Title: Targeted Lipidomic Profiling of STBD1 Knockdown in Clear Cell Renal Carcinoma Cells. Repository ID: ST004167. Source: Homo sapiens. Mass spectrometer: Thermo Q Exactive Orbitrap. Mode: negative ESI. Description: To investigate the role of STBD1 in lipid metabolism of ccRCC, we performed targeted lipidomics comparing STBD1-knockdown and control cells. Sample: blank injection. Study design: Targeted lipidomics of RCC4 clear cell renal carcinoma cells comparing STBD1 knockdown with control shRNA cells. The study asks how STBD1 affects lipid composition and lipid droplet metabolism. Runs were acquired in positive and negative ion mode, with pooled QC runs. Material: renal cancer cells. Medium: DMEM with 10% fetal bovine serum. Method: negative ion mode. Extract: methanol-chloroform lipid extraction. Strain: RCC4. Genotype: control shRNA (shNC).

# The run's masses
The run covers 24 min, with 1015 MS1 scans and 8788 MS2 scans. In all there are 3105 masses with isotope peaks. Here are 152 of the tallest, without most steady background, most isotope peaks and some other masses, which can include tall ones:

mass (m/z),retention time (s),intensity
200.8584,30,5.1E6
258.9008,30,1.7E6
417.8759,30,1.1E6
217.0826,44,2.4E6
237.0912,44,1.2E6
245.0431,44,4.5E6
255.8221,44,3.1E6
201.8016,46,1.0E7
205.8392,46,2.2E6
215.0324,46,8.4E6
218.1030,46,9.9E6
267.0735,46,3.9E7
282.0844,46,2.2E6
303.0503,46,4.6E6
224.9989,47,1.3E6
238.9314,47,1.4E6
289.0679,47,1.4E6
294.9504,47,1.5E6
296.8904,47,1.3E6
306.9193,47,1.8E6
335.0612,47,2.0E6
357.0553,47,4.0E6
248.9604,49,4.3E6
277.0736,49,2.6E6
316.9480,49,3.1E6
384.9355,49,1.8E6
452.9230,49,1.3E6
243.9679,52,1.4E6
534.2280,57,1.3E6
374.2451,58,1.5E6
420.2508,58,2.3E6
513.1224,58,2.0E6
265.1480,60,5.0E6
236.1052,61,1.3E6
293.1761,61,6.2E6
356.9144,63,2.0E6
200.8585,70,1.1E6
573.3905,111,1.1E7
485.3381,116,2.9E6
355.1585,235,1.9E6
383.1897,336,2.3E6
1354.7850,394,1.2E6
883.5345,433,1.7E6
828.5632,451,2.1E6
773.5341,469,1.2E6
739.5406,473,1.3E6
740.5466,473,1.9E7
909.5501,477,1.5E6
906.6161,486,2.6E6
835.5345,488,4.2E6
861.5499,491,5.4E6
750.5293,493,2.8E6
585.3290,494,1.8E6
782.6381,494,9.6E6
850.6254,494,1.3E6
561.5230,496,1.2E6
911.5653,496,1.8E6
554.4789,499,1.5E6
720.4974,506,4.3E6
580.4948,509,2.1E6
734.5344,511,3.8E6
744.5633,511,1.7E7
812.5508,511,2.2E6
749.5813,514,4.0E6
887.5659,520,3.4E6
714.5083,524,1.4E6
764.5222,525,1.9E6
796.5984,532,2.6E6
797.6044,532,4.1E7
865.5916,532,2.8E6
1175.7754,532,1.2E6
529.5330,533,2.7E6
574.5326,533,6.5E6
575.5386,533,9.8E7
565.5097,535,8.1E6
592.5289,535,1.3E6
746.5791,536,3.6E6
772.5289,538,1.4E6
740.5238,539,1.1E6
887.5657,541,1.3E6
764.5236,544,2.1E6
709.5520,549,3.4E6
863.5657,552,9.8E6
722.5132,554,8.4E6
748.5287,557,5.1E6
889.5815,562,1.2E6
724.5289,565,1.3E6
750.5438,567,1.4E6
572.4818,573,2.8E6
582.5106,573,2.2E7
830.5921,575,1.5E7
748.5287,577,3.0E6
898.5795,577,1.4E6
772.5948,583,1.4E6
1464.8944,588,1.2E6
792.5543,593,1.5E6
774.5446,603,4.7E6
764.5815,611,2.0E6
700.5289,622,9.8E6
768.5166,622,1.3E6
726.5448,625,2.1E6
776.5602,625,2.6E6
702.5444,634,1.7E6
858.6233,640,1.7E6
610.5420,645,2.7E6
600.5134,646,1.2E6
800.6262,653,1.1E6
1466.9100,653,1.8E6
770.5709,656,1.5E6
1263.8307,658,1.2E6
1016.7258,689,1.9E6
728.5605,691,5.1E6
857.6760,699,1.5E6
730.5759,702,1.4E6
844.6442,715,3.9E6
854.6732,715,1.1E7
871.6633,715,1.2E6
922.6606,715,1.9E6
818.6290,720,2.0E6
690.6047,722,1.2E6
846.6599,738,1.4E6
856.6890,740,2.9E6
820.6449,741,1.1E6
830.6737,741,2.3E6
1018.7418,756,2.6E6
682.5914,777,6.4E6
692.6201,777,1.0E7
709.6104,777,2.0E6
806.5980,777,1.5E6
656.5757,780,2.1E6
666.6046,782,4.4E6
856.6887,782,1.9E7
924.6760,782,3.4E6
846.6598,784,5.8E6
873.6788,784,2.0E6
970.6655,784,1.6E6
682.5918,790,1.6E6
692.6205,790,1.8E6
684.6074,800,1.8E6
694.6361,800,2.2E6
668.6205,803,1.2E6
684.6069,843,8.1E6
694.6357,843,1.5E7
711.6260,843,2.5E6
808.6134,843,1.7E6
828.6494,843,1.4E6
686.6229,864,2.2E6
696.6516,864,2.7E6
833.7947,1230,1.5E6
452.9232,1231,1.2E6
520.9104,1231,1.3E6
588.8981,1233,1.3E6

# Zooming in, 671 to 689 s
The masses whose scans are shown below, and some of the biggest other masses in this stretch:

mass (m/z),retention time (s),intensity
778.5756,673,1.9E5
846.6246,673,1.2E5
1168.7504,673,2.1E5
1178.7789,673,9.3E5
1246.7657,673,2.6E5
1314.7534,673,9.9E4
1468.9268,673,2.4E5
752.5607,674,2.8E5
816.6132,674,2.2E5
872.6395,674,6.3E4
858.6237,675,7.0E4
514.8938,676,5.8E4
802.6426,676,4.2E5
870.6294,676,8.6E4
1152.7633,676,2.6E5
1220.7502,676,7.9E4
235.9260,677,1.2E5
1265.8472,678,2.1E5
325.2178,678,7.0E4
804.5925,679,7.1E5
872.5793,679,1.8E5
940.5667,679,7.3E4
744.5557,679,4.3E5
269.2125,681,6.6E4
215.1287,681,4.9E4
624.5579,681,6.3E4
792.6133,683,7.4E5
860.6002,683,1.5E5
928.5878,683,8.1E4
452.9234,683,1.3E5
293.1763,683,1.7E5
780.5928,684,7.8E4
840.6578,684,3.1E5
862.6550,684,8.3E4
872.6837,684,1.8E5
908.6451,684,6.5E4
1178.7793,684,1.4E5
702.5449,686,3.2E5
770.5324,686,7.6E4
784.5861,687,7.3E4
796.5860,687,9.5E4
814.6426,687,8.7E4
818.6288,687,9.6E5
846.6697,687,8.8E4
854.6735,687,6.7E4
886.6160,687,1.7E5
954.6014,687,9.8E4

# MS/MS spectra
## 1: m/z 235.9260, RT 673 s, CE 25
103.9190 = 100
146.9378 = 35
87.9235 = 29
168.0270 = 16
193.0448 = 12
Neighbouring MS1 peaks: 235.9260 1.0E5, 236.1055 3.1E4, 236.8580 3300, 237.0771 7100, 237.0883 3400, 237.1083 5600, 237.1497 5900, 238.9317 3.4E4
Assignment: Likely inorganic or metal-containing ion.

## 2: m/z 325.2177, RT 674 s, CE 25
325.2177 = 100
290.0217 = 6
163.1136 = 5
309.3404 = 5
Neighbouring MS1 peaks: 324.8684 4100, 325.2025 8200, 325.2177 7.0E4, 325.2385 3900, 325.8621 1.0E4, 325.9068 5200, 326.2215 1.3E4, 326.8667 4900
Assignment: Tentative composition C22H29O2-. This scan alone may not settle the call.

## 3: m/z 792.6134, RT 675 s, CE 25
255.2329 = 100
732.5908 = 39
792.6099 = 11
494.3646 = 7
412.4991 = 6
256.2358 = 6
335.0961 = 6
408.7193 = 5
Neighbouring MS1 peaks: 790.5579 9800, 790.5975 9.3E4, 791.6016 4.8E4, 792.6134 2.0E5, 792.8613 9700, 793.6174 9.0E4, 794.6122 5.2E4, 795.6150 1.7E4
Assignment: A weak lead: PC O-34:0, C42H86NO7P, [M+HCOO]-.
Annotated peaks:
- 255.2329: C16H31O2-
- 732.5908: C41H83NO7P- (loss of C2H4O2)
- 792.6099: precursor

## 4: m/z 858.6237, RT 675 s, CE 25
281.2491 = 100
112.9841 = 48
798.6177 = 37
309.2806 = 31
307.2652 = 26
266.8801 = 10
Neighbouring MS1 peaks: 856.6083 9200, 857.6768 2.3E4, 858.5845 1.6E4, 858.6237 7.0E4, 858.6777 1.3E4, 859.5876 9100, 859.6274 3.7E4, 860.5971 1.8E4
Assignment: Ion C47H89NO10P-, likely [M+HCOO]- of C46H88NO8P; structure open. Likely class: Glycerophospholipids.
Annotated peaks:
- 281.2491: C18H33O2-
- 309.2806: C20H37O2-

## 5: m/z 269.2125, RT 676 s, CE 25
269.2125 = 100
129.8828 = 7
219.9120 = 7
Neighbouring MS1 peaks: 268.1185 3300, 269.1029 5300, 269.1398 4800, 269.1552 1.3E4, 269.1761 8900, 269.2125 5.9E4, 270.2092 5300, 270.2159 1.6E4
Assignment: Tentative composition C16H29O3-. This scan alone may not settle the call.

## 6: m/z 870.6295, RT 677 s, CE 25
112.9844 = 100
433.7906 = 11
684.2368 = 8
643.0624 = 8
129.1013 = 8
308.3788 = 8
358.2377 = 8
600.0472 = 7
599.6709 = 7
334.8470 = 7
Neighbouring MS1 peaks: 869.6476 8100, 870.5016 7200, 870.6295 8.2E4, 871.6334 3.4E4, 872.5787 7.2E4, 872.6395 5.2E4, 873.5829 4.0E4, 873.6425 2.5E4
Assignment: Tentative composition C46H89NNaO12-. Another ion of the same compound would help confirm this.

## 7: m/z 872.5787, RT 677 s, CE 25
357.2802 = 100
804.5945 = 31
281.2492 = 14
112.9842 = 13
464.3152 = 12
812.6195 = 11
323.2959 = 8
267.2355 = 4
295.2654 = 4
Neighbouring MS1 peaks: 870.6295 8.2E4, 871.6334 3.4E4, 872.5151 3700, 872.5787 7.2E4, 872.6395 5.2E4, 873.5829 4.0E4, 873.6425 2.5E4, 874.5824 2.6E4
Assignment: [M-H+HCOONa]- of PE O-42:6, C47H84NO7P. Another ion of the same compound would help confirm this.
Annotated peaks:
- 281.2492: C18H33O2-
- 323.2959: C21H39O2-
- 357.2802: C24H37O2-

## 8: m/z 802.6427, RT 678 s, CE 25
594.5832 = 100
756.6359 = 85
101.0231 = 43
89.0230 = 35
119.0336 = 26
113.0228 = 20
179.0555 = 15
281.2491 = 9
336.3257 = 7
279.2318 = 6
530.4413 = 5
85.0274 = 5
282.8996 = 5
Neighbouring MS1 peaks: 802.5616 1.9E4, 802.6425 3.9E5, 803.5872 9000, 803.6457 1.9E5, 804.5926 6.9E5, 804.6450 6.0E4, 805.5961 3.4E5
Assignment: Composition C45H88NO10-; not identified further. Likely class: Sphingolipids.
Annotated peaks:
- 179.0555: C6H11O6-
- 281.2491: C18H33O2-
- 530.4413: C30H60NO6-
- 594.5832: C38H76NO3-
- 756.6359: C44H86NO8- (loss of CH2O2)

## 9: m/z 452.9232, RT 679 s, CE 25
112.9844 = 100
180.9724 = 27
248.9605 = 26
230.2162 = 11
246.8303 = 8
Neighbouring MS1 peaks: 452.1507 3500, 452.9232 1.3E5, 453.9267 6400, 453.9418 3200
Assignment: Probably not a sample metabolite as such: salt cluster ion, C7H7O14Na6-.

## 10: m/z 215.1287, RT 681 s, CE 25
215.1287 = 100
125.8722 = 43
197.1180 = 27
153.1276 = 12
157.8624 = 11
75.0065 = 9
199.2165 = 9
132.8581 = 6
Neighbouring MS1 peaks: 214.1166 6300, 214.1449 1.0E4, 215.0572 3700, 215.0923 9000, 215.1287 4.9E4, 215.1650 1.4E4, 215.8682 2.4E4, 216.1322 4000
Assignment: Ion C11H19O4-, likely [M-H]- of C11H20O4; structure open.

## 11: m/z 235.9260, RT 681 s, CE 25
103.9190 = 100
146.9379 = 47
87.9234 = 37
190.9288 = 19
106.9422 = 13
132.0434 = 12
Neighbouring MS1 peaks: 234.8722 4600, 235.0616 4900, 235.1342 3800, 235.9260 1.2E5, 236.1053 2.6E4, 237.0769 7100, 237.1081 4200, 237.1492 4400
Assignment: Likely inorganic or metal-containing ion.

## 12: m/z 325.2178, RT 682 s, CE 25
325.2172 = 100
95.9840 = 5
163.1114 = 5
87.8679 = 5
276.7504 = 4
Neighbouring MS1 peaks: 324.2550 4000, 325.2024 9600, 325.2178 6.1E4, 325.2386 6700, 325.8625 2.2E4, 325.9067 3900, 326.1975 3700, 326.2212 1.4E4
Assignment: Composition C22H29O2-; not identified further. This scan alone may not settle the call.

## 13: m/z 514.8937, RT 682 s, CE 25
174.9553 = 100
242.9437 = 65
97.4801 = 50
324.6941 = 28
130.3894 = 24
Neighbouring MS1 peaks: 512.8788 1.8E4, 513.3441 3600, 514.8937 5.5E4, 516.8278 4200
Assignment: Likely inorganic or metal-containing ion. This scan alone may not settle the call.

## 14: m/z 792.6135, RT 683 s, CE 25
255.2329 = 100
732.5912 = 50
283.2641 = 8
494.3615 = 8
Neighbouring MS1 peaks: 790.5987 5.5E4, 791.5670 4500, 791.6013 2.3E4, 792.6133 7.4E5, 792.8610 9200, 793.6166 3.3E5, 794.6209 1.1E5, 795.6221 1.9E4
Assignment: A weak lead: PC O-34:0, C42H86NO7P, [M+HCOO]-.
Annotated peaks:
- 255.2329: C16H31O2-
- 283.2641: C18H35O2-
- 494.3615: C25H53NO6P-
- 732.5912: C41H83NO7P- (loss of C2H4O2)

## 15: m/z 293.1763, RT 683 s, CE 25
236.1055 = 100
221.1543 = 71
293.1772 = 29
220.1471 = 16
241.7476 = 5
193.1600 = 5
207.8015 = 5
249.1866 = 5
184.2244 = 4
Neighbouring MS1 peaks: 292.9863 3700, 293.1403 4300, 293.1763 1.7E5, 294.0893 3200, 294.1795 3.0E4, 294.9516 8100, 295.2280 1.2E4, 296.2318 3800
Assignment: Ion C17H25O4-, likely [M-H]- of C17H26O4; structure open.
Ranked candidates for C17H26O4 [M-H]-:
- CC(C)(C)C1=CC(O)(CCC(=O)O)C=C(C(C)(C)C)C1=O (36%)
- CCOC(=O)C1=CC(O)(C(C)(C)C)C(=O)C(C(C)(C)C)=C1 (4%)
- (3,5-ditert-butyl-4-hydroxyphenyl) 3-hydroxypropanoate, CC(C)(C)c1cc(OC(=O)CCO)cc(C(C)(C)C)c1O (4%)
- not listed (56%)
Annotated peaks:
- 193.1600: C13H21O-
- 220.1471: C14H20O2-•
- 221.1543: C14H21O2- (loss of C3H4O2)
- 236.1055: C13H16O4-•
- 249.1866: C16H25O2- (loss of CO2)
- 293.1772: precursor

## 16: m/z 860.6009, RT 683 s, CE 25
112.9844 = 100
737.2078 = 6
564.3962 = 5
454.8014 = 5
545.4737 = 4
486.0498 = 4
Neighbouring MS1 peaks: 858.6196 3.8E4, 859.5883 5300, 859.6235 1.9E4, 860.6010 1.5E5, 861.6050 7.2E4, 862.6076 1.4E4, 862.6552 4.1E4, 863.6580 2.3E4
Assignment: Comes out with scan 3, and the two masses fit one molecule, C42H86NO7P, as [M+HCOO]- there and [M+HCOO+HCOONa]- here. So this ion is probably C44H88NNaO11P-.

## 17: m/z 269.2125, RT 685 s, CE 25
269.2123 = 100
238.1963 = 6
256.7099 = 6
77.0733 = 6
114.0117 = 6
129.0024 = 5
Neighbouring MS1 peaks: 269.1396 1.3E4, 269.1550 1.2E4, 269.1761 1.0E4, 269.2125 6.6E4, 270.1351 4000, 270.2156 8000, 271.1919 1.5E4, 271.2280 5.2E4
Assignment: Tentative composition C16H29O3-. This scan alone may not settle the call.

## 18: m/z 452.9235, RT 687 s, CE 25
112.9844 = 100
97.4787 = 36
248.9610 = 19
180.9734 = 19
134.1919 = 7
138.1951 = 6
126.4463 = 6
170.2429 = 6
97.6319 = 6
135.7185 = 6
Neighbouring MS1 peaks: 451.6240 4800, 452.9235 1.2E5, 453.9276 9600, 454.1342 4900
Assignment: Likely inorganic or metal-containing ion.

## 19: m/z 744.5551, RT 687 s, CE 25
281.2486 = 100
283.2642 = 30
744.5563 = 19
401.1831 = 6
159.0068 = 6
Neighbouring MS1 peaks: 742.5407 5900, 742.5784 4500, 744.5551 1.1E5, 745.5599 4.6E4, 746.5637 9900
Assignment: Composition C41H79NO8P-; not identified further. Likely class: Glycerophospholipids.
Annotated peaks:
- 159.0068: C2H8O6P-
- 281.2486: C18H33O2-
- 283.2642: C18H35O2-
- 744.5563: precursor

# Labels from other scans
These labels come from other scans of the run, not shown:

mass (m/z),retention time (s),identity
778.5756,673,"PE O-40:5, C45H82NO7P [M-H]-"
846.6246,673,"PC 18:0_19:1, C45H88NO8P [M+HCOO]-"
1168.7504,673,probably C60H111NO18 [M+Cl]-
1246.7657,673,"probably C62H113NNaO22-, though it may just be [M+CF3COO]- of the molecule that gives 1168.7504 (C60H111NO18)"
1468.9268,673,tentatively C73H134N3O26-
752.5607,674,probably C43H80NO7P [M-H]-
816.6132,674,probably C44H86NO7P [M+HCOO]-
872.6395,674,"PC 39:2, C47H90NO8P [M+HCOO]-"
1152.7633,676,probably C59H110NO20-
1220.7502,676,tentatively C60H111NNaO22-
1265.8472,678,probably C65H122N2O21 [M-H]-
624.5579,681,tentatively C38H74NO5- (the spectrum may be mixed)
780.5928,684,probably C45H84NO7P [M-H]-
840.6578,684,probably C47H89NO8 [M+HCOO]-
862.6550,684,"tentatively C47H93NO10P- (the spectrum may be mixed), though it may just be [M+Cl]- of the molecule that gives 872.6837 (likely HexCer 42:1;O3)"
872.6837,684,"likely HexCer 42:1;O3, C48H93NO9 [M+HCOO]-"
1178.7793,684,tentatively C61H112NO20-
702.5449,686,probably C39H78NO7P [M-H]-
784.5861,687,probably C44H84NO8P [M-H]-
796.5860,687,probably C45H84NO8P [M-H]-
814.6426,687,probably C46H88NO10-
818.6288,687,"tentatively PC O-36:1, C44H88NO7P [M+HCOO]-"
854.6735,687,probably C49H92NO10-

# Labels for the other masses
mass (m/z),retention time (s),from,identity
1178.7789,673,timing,probably [M+HCOO]- of the molecule that gives 1168.7504 (C60H111NO18)
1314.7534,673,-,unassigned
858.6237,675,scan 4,probably C46H88NO8P [M+HCOO]-
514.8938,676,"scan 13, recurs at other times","probably an inorganic or metal-containing ion (perhaps background, or a peak's tail)"
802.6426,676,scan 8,C45H88NO10-
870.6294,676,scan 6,tentatively C46H89NNaO12-
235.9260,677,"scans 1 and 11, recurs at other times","probably an inorganic or metal-containing ion (perhaps background, or a peak's tail)"
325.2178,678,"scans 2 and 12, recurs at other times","tentatively C22H29O2- (perhaps background, or a peak's tail)"
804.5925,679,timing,probably [M-H]- of the molecule that gives 872.5793 (likely PE O-42:6)
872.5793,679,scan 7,"likely PE O-42:6, C47H84NO7P [M-H+HCOONa]-"
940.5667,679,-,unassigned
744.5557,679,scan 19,C41H79NO8P-
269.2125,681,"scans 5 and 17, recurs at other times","tentatively C16H29O3- (perhaps background, or a peak's tail)"
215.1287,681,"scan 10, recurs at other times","probably C11H20O4 [M-H]- (perhaps background, or a peak's tail)"
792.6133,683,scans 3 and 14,"tentatively PC O-34:0, C42H86NO7P [M+HCOO]-"
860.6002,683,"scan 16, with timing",probably [M+HCOO+HCOONa]- of the molecule that gives 792.6133 (tentatively PC O-34:0)
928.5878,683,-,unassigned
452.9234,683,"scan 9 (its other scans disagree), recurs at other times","probably a salt cluster ion (perhaps background, or a peak's tail)"
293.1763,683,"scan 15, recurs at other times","probably C17H26O4 [M-H]- (perhaps background, or a peak's tail)"
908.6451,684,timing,probably [M+HCOO+HCOONa]- of the molecule that gives 840.6578 (C47H89NO8)
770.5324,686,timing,probably [M-H+HCOONa]- of the molecule that gives 702.5449 (C39H78NO7P)
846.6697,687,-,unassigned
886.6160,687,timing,probably [M+HCOO+HCOONa]- of the molecule that gives 818.6288 (tentatively PC O-36:1)
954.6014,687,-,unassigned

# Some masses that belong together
- At 673 s, 2 masses probably come from one molecule, C60H111NO18: 1168.7504 [M+Cl]- and 1178.7789 [M+HCOO]-.
- At 679 s, 2 masses probably come from one molecule, likely PE O-42:6 (C47H84NO7P): 872.5793 [M-H+HCOONa]- and 804.5925 [M-H]-.
- At 683 s, 2 masses probably come from one molecule, tentatively PC O-34:0 (C42H86NO7P): 792.6133 [M+HCOO]- and 860.6002 [M+HCOO+HCOONa]-.
- At 684 s, 2 masses probably come from one molecule, C47H89NO8: 840.6578 [M+HCOO]- and 908.6451 [M+HCOO+HCOONa]-.
- At 686 s, 2 masses probably come from one molecule, C39H78NO7P: 702.5449 [M-H]- and 770.5324 [M-H+HCOONa]-.
- At 687 s, 2 masses probably come from one molecule, tentatively PC O-36:1 (C44H88NO7P): 818.6288 [M+HCOO]- and 886.6160 [M+HCOO+HCOONa]-.